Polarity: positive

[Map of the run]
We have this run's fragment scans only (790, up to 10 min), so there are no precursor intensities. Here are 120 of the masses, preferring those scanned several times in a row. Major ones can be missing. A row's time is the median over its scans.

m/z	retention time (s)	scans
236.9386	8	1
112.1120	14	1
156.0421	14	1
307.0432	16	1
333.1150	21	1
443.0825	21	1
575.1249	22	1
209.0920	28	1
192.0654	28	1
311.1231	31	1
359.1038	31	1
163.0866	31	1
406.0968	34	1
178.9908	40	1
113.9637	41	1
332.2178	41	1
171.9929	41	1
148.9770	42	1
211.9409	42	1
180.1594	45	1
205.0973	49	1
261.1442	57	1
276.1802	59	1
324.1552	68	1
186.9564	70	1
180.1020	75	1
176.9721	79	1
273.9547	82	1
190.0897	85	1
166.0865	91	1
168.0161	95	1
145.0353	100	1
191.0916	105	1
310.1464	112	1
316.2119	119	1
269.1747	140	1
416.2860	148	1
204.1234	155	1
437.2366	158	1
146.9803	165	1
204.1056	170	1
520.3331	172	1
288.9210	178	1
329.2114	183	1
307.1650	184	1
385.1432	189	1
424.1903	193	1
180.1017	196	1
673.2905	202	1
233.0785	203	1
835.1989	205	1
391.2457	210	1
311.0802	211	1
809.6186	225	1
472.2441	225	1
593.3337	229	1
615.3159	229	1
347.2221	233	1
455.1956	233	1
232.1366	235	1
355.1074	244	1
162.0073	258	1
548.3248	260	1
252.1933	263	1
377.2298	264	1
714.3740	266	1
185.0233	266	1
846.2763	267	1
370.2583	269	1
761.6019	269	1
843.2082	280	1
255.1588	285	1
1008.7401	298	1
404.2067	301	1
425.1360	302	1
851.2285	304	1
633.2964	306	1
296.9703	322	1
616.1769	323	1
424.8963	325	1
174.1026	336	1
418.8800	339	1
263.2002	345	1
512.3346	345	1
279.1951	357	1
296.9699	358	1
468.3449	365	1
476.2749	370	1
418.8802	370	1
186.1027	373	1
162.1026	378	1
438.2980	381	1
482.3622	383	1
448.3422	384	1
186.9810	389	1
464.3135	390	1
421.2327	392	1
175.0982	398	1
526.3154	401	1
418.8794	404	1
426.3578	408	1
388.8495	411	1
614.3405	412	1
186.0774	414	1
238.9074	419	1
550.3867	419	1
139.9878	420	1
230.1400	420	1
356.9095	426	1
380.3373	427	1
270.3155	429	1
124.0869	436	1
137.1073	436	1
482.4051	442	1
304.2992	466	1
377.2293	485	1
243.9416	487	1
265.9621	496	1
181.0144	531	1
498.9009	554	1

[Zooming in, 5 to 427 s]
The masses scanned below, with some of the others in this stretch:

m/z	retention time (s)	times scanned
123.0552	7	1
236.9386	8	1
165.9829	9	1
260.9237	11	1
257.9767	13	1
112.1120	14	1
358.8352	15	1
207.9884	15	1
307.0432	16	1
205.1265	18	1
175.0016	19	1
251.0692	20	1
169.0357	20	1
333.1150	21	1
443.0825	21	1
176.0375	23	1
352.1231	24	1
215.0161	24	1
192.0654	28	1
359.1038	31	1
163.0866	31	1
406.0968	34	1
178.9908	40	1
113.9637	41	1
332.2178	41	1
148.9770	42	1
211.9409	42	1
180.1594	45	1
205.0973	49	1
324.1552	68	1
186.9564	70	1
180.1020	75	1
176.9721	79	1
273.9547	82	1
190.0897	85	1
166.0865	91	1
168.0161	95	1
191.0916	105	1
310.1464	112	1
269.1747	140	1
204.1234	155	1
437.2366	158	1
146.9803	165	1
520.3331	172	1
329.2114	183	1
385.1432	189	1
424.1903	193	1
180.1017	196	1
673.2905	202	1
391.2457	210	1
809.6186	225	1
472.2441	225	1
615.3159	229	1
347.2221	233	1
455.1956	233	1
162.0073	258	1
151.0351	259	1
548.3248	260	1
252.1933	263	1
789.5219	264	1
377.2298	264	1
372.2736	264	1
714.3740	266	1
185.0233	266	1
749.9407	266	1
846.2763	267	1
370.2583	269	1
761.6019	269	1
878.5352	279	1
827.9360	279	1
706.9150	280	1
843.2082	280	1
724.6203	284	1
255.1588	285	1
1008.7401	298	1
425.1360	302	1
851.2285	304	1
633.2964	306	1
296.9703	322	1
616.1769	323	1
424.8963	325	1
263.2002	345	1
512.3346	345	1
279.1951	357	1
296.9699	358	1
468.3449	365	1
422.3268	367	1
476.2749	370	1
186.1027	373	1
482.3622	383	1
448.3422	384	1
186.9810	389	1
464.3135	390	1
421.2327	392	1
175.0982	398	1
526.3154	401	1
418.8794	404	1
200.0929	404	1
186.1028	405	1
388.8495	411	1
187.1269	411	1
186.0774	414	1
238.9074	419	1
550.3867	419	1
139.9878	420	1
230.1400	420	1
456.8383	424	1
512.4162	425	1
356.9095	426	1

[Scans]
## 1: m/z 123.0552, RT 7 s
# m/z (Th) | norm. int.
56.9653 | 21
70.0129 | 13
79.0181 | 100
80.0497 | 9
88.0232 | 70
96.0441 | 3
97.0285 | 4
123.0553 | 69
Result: Ion C6H7N2O+, likely [M+H]+ of C6H6N2O; structure open.

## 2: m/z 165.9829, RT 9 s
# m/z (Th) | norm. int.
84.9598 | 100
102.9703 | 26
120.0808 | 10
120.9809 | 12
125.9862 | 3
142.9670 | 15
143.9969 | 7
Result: Likely inorganic or metal-containing ion.

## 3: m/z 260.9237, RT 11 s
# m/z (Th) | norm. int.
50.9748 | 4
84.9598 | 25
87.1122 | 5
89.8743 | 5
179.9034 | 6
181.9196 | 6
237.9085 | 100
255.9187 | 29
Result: Likely inorganic or metal-containing ion.

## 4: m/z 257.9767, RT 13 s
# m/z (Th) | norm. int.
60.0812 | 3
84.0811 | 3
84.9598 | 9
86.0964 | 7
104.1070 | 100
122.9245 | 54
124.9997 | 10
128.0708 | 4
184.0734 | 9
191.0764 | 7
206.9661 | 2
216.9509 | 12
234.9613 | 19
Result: Likely inorganic or metal-containing ion. A better scan would help confirm this.

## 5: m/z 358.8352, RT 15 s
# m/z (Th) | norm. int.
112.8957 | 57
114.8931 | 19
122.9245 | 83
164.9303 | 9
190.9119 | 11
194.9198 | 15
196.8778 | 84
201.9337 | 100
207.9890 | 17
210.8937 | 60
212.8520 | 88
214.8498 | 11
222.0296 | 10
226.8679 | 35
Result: Likely inorganic or metal-containing ion.

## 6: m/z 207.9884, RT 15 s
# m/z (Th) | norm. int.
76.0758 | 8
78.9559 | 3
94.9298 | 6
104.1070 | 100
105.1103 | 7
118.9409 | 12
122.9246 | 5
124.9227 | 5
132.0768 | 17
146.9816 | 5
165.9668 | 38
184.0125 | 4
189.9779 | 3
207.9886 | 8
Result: Formula: undetermined. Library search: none.

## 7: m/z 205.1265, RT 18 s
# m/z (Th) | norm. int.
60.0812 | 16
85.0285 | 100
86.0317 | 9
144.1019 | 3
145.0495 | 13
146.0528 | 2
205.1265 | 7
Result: Ion formula C9H18NO4+; adduct and structure open. Class: Carboxylic acids and derivatives. The selected precursor is its M+1 isotope peak.

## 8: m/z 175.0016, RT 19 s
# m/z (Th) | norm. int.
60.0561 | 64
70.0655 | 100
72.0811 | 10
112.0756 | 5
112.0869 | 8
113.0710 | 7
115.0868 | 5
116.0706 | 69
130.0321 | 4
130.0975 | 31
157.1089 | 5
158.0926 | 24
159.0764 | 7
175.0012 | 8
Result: Formula: undetermined. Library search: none.

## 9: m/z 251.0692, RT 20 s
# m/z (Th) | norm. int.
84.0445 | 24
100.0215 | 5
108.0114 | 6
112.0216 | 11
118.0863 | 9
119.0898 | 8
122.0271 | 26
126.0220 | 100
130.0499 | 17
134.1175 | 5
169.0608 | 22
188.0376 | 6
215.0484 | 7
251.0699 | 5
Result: [M+H]+ of C8H14N2O5S; best candidate, uncertain: gamma-Glutamylcysteine, NC(CCC(=O)NC(CS)C(=O)O)C(=O)O. Class: Carboxylic acids and derivatives.
Candidates for C8H14N2O5S [M+H]+, with the chance of each:
  gamma-Glutamylcysteine, NC(CCC(=O)NC(CS)C(=O)O)C(=O)O 0.59
  none of these 0.41
Fragment ions:
  84.0445: C4H6NO+
  100.0215: C4H6NS+
  108.0114: C2H6NO2S+
  112.0216: C5H6NS+
  118.0863: C5H12NO2+
  119.0898: C6H15S+
  122.0271: C3H8NO2S+
  126.0220: C2H8NO3S+
  130.0499: C5H8NO3+
  169.0608: C7H9N2O3+
  188.0376: C7H10NO3S+ loss of CH5NO2
  215.0484: C8H11N2O3S+ loss of 2 H2O
  251.0699: precursor

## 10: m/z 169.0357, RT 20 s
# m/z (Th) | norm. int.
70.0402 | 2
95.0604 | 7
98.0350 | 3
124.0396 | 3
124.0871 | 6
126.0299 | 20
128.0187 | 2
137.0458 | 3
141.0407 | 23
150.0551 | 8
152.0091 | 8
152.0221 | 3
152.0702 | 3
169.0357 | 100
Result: [M+H]+ of C5H4N4O3; best candidate, uncertain: Uric acid, O=c1[nH]c(=O)c2[nH]c(O)nc2[nH]1. Class: Imidazopyrimidines.
Candidates for C5H4N4O3 [M+H]+, with the chance of each:
  Uric acid, O=c1[nH]c(=O)c2[nH]c(O)nc2[nH]1 0.59
  2,4-dihydro-1H-pyrazolo[4,3-d]pyrimidine-3,5,7-trione, O=c1[nH]c(=O)c2[nH][nH]c(=O)c2[nH]1 0.12
  3-hydroxy-7,9-dihydropurine-2,8-dione, O=c1[nH]c2cnc(=O)n(O)c2[nH]1 0.04
  (2,4,6-trioxo-1,3-diazinan-5-yl)cyanamide, N#CNC1C(=O)NC(=O)NC1=O 0.03
  none of these 0.22
Fragment ions:
  98.0350: C3H4N3O+ loss of C2HNO2
  126.0299: C4H4N3O2+ loss of HNCO
  141.0407: C4H5N4O2+ loss of CO
  169.0357: precursor

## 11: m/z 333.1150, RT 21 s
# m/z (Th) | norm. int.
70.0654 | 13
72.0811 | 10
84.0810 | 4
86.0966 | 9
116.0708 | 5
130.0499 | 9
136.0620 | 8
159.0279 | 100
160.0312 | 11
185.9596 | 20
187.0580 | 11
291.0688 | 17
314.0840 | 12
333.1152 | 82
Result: Losses from the precursor: C3H6 to 291.0688, C6H10O4 to 187.0580. Low-mass fragments fit 136.0620 C5H6N5+, 130.0499 C5H8NO3+, 86.0966 C5H12N+, 72.0811 C4H10N+, 70.0654 C4H8N+. Formula: undetermined. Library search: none.

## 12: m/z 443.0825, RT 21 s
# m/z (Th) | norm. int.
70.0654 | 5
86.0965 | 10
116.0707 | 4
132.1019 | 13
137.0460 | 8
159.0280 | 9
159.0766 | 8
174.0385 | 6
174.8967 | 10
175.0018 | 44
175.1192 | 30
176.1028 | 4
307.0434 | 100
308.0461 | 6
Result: Low-mass fragments fit 159.0766 C6H11N2O3+, 137.0460 C5H5N4O+, 132.1019 C6H14NO2+, 86.0965 C5H12N+, 70.0654 C4H8N+. Formula: undetermined. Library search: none.

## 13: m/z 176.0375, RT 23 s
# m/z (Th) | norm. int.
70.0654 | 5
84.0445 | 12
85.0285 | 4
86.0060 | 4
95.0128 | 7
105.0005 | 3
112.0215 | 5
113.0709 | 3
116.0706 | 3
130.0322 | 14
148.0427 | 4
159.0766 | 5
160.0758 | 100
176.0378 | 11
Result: Ion formula C6H10NO3S+; adduct and structure open. Some main peaks are unassigned, so the spectrum may be mixed.

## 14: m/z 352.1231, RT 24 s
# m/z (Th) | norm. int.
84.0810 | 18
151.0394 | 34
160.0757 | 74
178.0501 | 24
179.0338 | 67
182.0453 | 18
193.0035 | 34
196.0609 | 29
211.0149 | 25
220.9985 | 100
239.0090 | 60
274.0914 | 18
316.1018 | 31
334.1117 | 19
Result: Ion C13H22NO10+, likely [M+H]+ of C13H21NO10; structure open.
Fragment ions:
  84.0810: C5H10N+
  151.0394: C8H7O3+
  160.0757: C10H10NO+
  178.0501: C9H8NO3+
  179.0338: C9H7O4+
  182.0453: C8H8NO4+
  274.0914: C11H16NO7+ loss of C2H6O3
  316.1018: C13H18NO8+ loss of 2 H2O

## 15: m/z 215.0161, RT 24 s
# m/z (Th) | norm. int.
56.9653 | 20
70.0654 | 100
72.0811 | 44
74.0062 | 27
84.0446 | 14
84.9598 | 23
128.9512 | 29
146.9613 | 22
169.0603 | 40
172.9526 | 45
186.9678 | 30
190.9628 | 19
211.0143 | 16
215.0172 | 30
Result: Formula: undetermined. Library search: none.

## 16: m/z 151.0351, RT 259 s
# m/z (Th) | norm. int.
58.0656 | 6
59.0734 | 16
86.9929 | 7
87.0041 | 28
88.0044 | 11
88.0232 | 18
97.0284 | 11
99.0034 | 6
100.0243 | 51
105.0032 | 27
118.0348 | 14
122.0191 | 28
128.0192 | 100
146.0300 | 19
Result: Probably not a sample metabolite as such: magnesium adduct ion, MgC5H7N2O2+.

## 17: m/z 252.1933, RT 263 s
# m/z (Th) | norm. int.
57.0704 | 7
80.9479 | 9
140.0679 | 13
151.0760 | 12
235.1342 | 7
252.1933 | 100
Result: Ion formula C13H27NNaO2+; adduct and structure open. Another ion of the same compound would help confirm this.

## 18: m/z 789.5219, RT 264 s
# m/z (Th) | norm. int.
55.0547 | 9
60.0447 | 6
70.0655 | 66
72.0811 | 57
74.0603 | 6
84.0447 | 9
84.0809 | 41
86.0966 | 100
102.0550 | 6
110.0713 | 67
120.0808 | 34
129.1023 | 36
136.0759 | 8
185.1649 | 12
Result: Low-mass fragments fit 136.0759 C8H10NO+, 129.1023 C6H13N2O+, 120.0808 C8H10N+, 110.0713 C5H8N3+, 102.0550 C4H8NO2+, 86.0966 C5H12N+, 84.0809 C5H10N+, 84.0447 C4H6NO+, 74.0603 C3H8NO+, 72.0811 C4H10N+, 70.0655 C4H8N+, 60.0447 C2H6NO+, 55.0547 C4H7+. Formula: undetermined. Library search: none.

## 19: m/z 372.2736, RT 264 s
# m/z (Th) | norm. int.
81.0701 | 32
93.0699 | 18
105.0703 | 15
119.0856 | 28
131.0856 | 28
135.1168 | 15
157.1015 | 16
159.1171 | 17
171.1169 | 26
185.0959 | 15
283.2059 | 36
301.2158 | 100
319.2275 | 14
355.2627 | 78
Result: [M+NH4]+ of C20H34O5; probably dinoprost, CCCCCC(O)C=CC1C(O)CC(O)C1CC=CCCCC(=O)O or a near isomer.
Candidates for C20H34O5 [M+NH4]+, with the chance of each:
  dinoprost, CCCCCC(O)C=CC1C(O)CC(O)C1CC=CCCCC(=O)O 0.40
  CCCCCC(O)C=CC1CC(O)CC1(O)CC=CCCCC(=O)O 0.11
  5-F2c-IsoP, CCCCCC=CCC1C(O)CC(O)C1C=CC(O)CCCC(=O)O 0.10
  CCCCC=CCC1C(O)CC(O)C1C=CC(O)CCCCC(=O)O 0.05
  none of these 0.34
Fragment ions:
  81.0701: C6H9+
  93.0699: C7H9+
  105.0703: C8H9+
  119.0856: C9H11+
  131.0856: C10H11+
  135.1168: C10H15+
  157.1015: C12H13+
  159.1171: C12H15+
  171.1169: C13H15+
  185.0959: C13H13O+
  283.2059: C20H27O+
  301.2158: C20H29O2+
  319.2275: C20H31O3+ loss of 2 H2O + NH3

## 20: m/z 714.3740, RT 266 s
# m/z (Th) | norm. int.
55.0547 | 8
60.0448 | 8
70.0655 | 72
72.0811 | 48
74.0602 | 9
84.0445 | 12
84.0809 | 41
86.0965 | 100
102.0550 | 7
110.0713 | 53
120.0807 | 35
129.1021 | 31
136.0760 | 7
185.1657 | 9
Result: Low-mass fragments fit 136.0760 C8H10NO+, 129.1021 C6H13N2O+, 120.0807 C8H10N+, 110.0713 C5H8N3+, 102.0550 C4H8NO2+, 86.0965 C5H12N+, 84.0809 C5H10N+, 84.0445 C4H6NO+, 74.0602 C3H8NO+, 72.0811 C4H10N+, 70.0655 C4H8N+, 60.0448 C2H6NO+, 55.0547 C4H7+. Formula: undetermined. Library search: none.

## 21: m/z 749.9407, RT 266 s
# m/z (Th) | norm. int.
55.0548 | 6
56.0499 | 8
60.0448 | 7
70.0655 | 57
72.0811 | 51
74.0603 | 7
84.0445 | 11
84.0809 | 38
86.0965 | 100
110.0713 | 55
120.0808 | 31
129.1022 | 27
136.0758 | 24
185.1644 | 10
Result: Low-mass fragments fit 136.0758 C8H10NO+, 129.1022 C6H13N2O+, 120.0808 C8H10N+, 110.0713 C5H8N3+, 86.0965 C5H12N+, 84.0809 C5H10N+, 84.0445 C4H6NO+, 74.0603 C3H8NO+, 72.0811 C4H10N+, 70.0655 C4H8N+, 60.0448 C2H6NO+, 56.0499 C3H6N+, 55.0548 C4H7+. Formula: undetermined. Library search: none.

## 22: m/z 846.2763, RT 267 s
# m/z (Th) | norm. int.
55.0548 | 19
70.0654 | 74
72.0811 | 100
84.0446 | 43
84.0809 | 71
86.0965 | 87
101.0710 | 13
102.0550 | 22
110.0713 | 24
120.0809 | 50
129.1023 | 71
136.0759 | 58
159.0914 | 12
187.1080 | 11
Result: Low-mass fragments fit 159.0914 C10H11N2+, 136.0759 C8H10NO+, 129.1023 C6H13N2O+, 120.0809 C8H10N+, 110.0713 C5H8N3+, 102.0550 C4H8NO2+, 101.0710 C4H9N2O+, 86.0965 C5H12N+, 84.0809 C5H10N+, 84.0446 C4H6NO+, 72.0811 C4H10N+, 70.0654 C4H8N+, 55.0548 C4H7+. Formula: undetermined. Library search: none.

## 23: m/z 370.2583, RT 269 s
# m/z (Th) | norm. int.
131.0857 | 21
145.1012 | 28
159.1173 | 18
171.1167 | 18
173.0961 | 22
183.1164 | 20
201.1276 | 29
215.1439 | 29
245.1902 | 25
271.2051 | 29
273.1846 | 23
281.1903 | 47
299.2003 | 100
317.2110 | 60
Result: [M+NH4]+ of C20H32O5; probably Prostaglandin E2, CCCCCC(O)C=CC1C(O)CC(=O)C1CC=CCCCC(=O)O or a near isomer. Class: Fatty Acyls.
Candidates for C20H32O5 [M+NH4]+, with the chance of each:
  Prostaglandin E2, CCCCCC(O)C=CC1C(O)CC(=O)C1CC=CCCCC(=O)O 0.49
  CCCCCC=CCC1C(=O)CC(O)C1C=CC(O)CCCC(=O)O 0.09
  none of these 0.42
Fragment ions:
  131.0857: C10H11+
  145.1012: C11H13+
  159.1173: C12H15+
  171.1167: C13H15+
  173.0961: C12H13O+
  183.1164: C14H15+
  201.1276: C14H17O+
  245.1902: C17H25O+
  271.2051: C19H27O+
  273.1846: C18H25O2+
  281.1903: C20H25O+
  299.2003: C20H27O2+
  317.2110: C20H29O3+ loss of 2 H2O + NH3

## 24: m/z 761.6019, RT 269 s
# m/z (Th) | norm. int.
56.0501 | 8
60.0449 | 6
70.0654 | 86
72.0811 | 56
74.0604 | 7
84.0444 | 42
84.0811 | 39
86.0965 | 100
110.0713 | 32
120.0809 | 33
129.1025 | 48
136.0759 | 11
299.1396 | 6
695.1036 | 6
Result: Low-mass fragments fit 136.0759 C8H10NO+, 129.1025 C6H13N2O+, 120.0809 C8H10N+, 110.0713 C5H8N3+, 86.0965 C5H12N+, 84.0811 C5H10N+, 84.0444 C4H6NO+, 74.0604 C3H8NO+, 72.0811 C4H10N+, 70.0654 C4H8N+, 60.0449 C2H6NO+. Formula: undetermined. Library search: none.

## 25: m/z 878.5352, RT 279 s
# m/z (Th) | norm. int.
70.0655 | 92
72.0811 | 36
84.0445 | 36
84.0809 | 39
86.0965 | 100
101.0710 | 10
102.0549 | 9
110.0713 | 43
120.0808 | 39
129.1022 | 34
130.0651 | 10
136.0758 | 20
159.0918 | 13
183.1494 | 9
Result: Low-mass fragments fit 159.0918 C10H11N2+, 136.0758 C8H10NO+, 130.0651 C9H8N+, 129.1022 C6H13N2O+, 120.0808 C8H10N+, 110.0713 C5H8N3+, 102.0549 C4H8NO2+, 101.0710 C4H9N2O+, 86.0965 C5H12N+, 84.0809 C5H10N+, 84.0445 C4H6NO+, 72.0811 C4H10N+, 70.0655 C4H8N+. Formula: undetermined. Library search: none.

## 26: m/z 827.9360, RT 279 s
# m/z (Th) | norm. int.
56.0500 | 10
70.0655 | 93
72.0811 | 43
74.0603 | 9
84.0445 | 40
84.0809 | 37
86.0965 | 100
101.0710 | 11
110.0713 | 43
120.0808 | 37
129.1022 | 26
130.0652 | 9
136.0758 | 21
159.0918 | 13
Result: Low-mass fragments fit 159.0918 C10H11N2+, 136.0758 C8H10NO+, 130.0652 C9H8N+, 129.1022 C6H13N2O+, 120.0808 C8H10N+, 110.0713 C5H8N3+, 101.0710 C4H9N2O+, 86.0965 C5H12N+, 84.0809 C5H10N+, 84.0445 C4H6NO+, 74.0603 C3H8NO+, 72.0811 C4H10N+, 70.0655 C4H8N+, 56.0500 C3H6N+. Formula: undetermined. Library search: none.

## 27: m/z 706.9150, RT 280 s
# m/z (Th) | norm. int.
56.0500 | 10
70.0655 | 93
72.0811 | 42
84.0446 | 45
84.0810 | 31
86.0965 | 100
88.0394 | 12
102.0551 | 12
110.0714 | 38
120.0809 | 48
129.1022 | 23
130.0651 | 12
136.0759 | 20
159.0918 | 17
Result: Low-mass fragments fit 159.0918 C10H11N2+, 136.0759 C8H10NO+, 130.0651 C9H8N+, 129.1022 C6H13N2O+, 120.0809 C8H10N+, 110.0714 C5H8N3+, 102.0551 C4H8NO2+, 88.0394 C3H6NO2+, 86.0965 C5H12N+, 84.0810 C5H10N+, 84.0446 C4H6NO+, 72.0811 C4H10N+, 70.0655 C4H8N+, 56.0500 C3H6N+. Formula: undetermined. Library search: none.

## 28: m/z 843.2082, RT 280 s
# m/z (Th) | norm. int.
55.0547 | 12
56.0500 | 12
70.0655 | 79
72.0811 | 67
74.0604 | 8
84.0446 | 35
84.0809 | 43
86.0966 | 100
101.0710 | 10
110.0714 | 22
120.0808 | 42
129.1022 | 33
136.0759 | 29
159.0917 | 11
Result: Low-mass fragments fit 159.0917 C10H11N2+, 136.0759 C8H10NO+, 129.1022 C6H13N2O+, 120.0808 C8H10N+, 110.0714 C5H8N3+, 101.0710 C4H9N2O+, 86.0966 C5H12N+, 84.0809 C5H10N+, 84.0446 C4H6NO+, 74.0604 C3H8NO+, 72.0811 C4H10N+, 70.0655 C4H8N+, 56.0500 C3H6N+, 55.0547 C4H7+. Formula: undetermined. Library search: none.

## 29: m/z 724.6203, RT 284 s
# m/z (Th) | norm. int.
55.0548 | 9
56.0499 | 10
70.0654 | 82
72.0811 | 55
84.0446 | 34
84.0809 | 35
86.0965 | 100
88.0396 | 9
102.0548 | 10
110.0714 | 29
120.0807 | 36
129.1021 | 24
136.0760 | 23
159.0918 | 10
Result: Low-mass fragments fit 159.0918 C10H11N2+, 136.0760 C8H10NO+, 129.1021 C6H13N2O+, 120.0807 C8H10N+, 110.0714 C5H8N3+, 102.0548 C4H8NO2+, 88.0396 C3H6NO2+, 86.0965 C5H12N+, 84.0809 C5H10N+, 84.0446 C4H6NO+, 72.0811 C4H10N+, 70.0654 C4H8N+, 56.0499 C3H6N+, 55.0548 C4H7+. Tentative formulas, best first: C42H82N3O6+ 0.37. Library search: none.

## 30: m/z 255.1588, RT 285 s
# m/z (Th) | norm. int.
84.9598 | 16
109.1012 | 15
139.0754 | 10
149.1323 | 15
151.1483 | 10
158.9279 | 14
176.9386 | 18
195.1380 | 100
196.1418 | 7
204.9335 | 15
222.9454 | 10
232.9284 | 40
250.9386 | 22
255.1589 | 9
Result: Ion C14H23O4+, likely [M+H]+ of C14H22O4; structure open.
Fragment ions:
  109.1012: C8H13+
  139.0754: C8H11O2+
  149.1323: C11H17+
  151.1483: C11H19+
  195.1380: C12H19O2+ loss of C2H4O2
  255.1589: precursor

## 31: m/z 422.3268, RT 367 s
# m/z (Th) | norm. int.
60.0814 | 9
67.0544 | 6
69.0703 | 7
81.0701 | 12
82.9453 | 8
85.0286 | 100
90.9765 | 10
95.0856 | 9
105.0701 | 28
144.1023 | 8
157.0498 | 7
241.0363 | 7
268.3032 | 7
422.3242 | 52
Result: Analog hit: CAR 18:2 | [M+H]+ | delta -2.0157 | -H2. (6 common, 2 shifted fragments) Ion C25H44NO4+, neutral C25H43NO4. The link is tentative.
Fragment ions:
  60.0814: C3H10N+
  67.0544: C5H7+
  69.0703: C5H9+
  81.0701: C6H9+
  85.0286: C4H5O2+
  95.0856: C7H11+
  144.1023: C7H14NO2+
  157.0498: C7H9O4+
  422.3242: precursor

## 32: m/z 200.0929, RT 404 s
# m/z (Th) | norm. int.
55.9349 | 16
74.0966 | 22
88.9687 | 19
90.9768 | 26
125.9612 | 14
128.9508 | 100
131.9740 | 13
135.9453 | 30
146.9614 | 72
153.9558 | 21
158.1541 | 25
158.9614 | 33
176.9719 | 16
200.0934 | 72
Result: Low-mass fragments fit 74.0966 C4H12N+. Formula: undetermined. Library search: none.

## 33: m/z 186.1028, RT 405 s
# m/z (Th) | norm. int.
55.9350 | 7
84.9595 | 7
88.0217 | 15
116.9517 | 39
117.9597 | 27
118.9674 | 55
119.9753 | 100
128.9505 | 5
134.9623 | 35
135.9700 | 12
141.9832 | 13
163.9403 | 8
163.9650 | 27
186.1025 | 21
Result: Likely inorganic or metal-containing ion. A better scan would help confirm this.

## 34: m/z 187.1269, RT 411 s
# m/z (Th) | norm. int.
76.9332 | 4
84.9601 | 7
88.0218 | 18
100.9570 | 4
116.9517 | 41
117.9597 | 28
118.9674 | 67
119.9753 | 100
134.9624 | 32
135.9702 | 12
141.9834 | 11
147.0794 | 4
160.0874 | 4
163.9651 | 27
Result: Ion formula probably C9H19N2S+. Some main peaks are unassigned, so the spectrum may be mixed.

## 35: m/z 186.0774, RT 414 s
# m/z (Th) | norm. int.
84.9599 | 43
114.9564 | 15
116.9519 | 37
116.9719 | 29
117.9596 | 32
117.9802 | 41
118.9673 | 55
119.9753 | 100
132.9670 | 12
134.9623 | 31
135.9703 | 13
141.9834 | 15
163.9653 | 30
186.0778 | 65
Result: Likely inorganic or metal-containing ion.

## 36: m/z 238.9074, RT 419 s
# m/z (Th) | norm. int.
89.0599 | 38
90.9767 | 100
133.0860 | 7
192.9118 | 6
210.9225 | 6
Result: Likely inorganic or metal-containing ion.

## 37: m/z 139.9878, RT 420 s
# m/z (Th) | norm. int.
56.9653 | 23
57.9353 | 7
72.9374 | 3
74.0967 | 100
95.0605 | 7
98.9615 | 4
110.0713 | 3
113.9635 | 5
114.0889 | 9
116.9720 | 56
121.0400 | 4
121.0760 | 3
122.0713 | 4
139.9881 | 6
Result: Likely inorganic or metal-containing ion.

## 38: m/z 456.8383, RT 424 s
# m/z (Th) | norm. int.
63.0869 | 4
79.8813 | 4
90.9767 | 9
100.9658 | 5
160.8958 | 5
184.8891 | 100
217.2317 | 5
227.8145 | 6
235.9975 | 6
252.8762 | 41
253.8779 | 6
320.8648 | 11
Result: Likely inorganic or metal-containing ion.

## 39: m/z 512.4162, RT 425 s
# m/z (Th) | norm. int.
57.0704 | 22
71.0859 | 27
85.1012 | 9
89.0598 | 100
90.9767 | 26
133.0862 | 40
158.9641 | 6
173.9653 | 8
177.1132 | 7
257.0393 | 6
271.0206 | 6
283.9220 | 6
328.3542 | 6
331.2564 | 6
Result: [M+NH4]+ of C26H54O8; probably Dodecylheptaglycol, CCCCCCCCCCCCOCCOCCOCCOCCOCCOCCOCCO or a near isomer.
Fragment ions:
  57.0704: C4H9+
  71.0859: C5H11+
  85.1012: C6H13+
  89.0598: C4H9O2+
  133.0862: C6H13O3+
  177.1132: C8H17O4+

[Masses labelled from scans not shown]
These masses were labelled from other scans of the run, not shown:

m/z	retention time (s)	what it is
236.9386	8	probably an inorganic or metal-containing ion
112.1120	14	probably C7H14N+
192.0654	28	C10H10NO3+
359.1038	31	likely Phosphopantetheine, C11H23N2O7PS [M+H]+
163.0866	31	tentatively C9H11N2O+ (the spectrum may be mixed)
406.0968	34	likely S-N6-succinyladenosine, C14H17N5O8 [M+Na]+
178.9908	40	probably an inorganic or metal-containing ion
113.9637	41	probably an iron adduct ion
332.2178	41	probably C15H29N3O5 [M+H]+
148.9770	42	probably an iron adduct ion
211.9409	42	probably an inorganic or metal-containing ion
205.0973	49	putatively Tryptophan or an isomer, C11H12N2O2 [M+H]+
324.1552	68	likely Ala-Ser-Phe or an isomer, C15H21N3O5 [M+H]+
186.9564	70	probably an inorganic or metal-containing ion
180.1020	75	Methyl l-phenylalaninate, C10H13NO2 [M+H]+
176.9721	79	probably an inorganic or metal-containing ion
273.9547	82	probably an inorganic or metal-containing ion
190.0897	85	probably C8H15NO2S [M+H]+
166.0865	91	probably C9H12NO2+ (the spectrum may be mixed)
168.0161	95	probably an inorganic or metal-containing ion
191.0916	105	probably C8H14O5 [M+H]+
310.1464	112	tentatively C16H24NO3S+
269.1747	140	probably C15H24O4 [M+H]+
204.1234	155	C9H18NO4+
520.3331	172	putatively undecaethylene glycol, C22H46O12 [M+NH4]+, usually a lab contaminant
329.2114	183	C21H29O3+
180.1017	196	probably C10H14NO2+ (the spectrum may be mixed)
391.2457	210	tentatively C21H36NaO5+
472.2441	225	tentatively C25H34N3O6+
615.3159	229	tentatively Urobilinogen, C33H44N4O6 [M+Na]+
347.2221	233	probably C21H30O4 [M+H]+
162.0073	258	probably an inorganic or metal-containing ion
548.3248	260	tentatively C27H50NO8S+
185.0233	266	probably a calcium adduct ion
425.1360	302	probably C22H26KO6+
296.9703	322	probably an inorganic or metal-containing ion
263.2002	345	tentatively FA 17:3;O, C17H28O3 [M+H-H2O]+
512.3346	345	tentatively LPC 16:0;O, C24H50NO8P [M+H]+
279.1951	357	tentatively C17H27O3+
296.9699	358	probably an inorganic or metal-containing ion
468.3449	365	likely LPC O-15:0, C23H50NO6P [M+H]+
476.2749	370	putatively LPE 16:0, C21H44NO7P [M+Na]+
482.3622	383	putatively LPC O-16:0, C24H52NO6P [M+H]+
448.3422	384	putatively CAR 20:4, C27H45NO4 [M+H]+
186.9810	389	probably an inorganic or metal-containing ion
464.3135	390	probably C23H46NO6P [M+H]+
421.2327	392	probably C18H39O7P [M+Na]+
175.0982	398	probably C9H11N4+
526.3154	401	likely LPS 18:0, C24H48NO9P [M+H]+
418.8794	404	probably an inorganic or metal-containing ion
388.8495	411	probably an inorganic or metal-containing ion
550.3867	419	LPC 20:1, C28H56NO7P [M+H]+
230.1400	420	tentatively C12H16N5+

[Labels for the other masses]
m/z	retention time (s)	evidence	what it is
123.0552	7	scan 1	probably C6H6N2O [M+H]+
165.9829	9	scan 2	probably an inorganic or metal-containing ion
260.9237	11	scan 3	probably an inorganic or metal-containing ion
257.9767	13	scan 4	probably an inorganic or metal-containing ion
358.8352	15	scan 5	probably an inorganic or metal-containing ion
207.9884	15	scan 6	no label
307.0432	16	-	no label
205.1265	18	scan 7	perhaps an isotope peak of C9H18NO4+
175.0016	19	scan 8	no label
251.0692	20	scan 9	tentatively gamma-Glutamylcysteine, C8H14N2O5S [M+H]+
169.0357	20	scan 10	tentatively Uric acid, C5H4N4O3 [M+H]+
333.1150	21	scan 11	no label
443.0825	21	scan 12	no label
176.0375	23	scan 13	probably C6H10NO3S+ (the spectrum may be mixed)
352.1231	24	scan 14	probably C13H21NO10 [M+H]+
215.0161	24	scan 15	no label
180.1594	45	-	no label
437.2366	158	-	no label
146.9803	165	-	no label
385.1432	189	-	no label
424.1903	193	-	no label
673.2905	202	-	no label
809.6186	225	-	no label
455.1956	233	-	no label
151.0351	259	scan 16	probably a magnesium adduct ion
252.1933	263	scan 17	probably C13H27NNaO2+
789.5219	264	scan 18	no label
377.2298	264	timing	probably [M+Na]+ of the molecule that gives 372.2736 (likely dinoprost or an isomer)
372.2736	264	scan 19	likely dinoprost or an isomer, C20H34O5 [M+NH4]+
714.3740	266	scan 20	no label
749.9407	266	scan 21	no label
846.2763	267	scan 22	no label
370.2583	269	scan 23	likely Prostaglandin E2 or an isomer, C20H32O5 [M+NH4]+
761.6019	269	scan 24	no label
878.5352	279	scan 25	no label
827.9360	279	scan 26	no label
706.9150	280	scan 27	no label
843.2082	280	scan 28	no label
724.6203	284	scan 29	no label
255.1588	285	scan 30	probably C14H22O4 [M+H]+
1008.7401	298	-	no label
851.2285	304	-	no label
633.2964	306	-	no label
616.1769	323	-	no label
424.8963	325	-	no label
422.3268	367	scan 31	probably C25H43NO4 [M+H]+
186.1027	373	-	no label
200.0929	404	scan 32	no label
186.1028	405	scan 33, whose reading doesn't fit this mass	no label
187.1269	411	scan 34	tentatively C9H19N2S+ (the spectrum may be mixed)
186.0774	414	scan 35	probably an inorganic or metal-containing ion
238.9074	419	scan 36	probably an inorganic or metal-containing ion
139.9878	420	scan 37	probably an inorganic or metal-containing ion
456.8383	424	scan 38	probably an inorganic or metal-containing ion
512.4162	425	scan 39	likely Dodecylheptaglycol or an isomer, C26H54O8 [M+NH4]+, usually a lab contaminant
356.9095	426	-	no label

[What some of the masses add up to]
- At 264 s, 2 masses probably come from one molecule, likely dinoprost or an isomer (C20H34O5): 372.2736 [M+NH4]+ and 377.2298 [M+Na]+.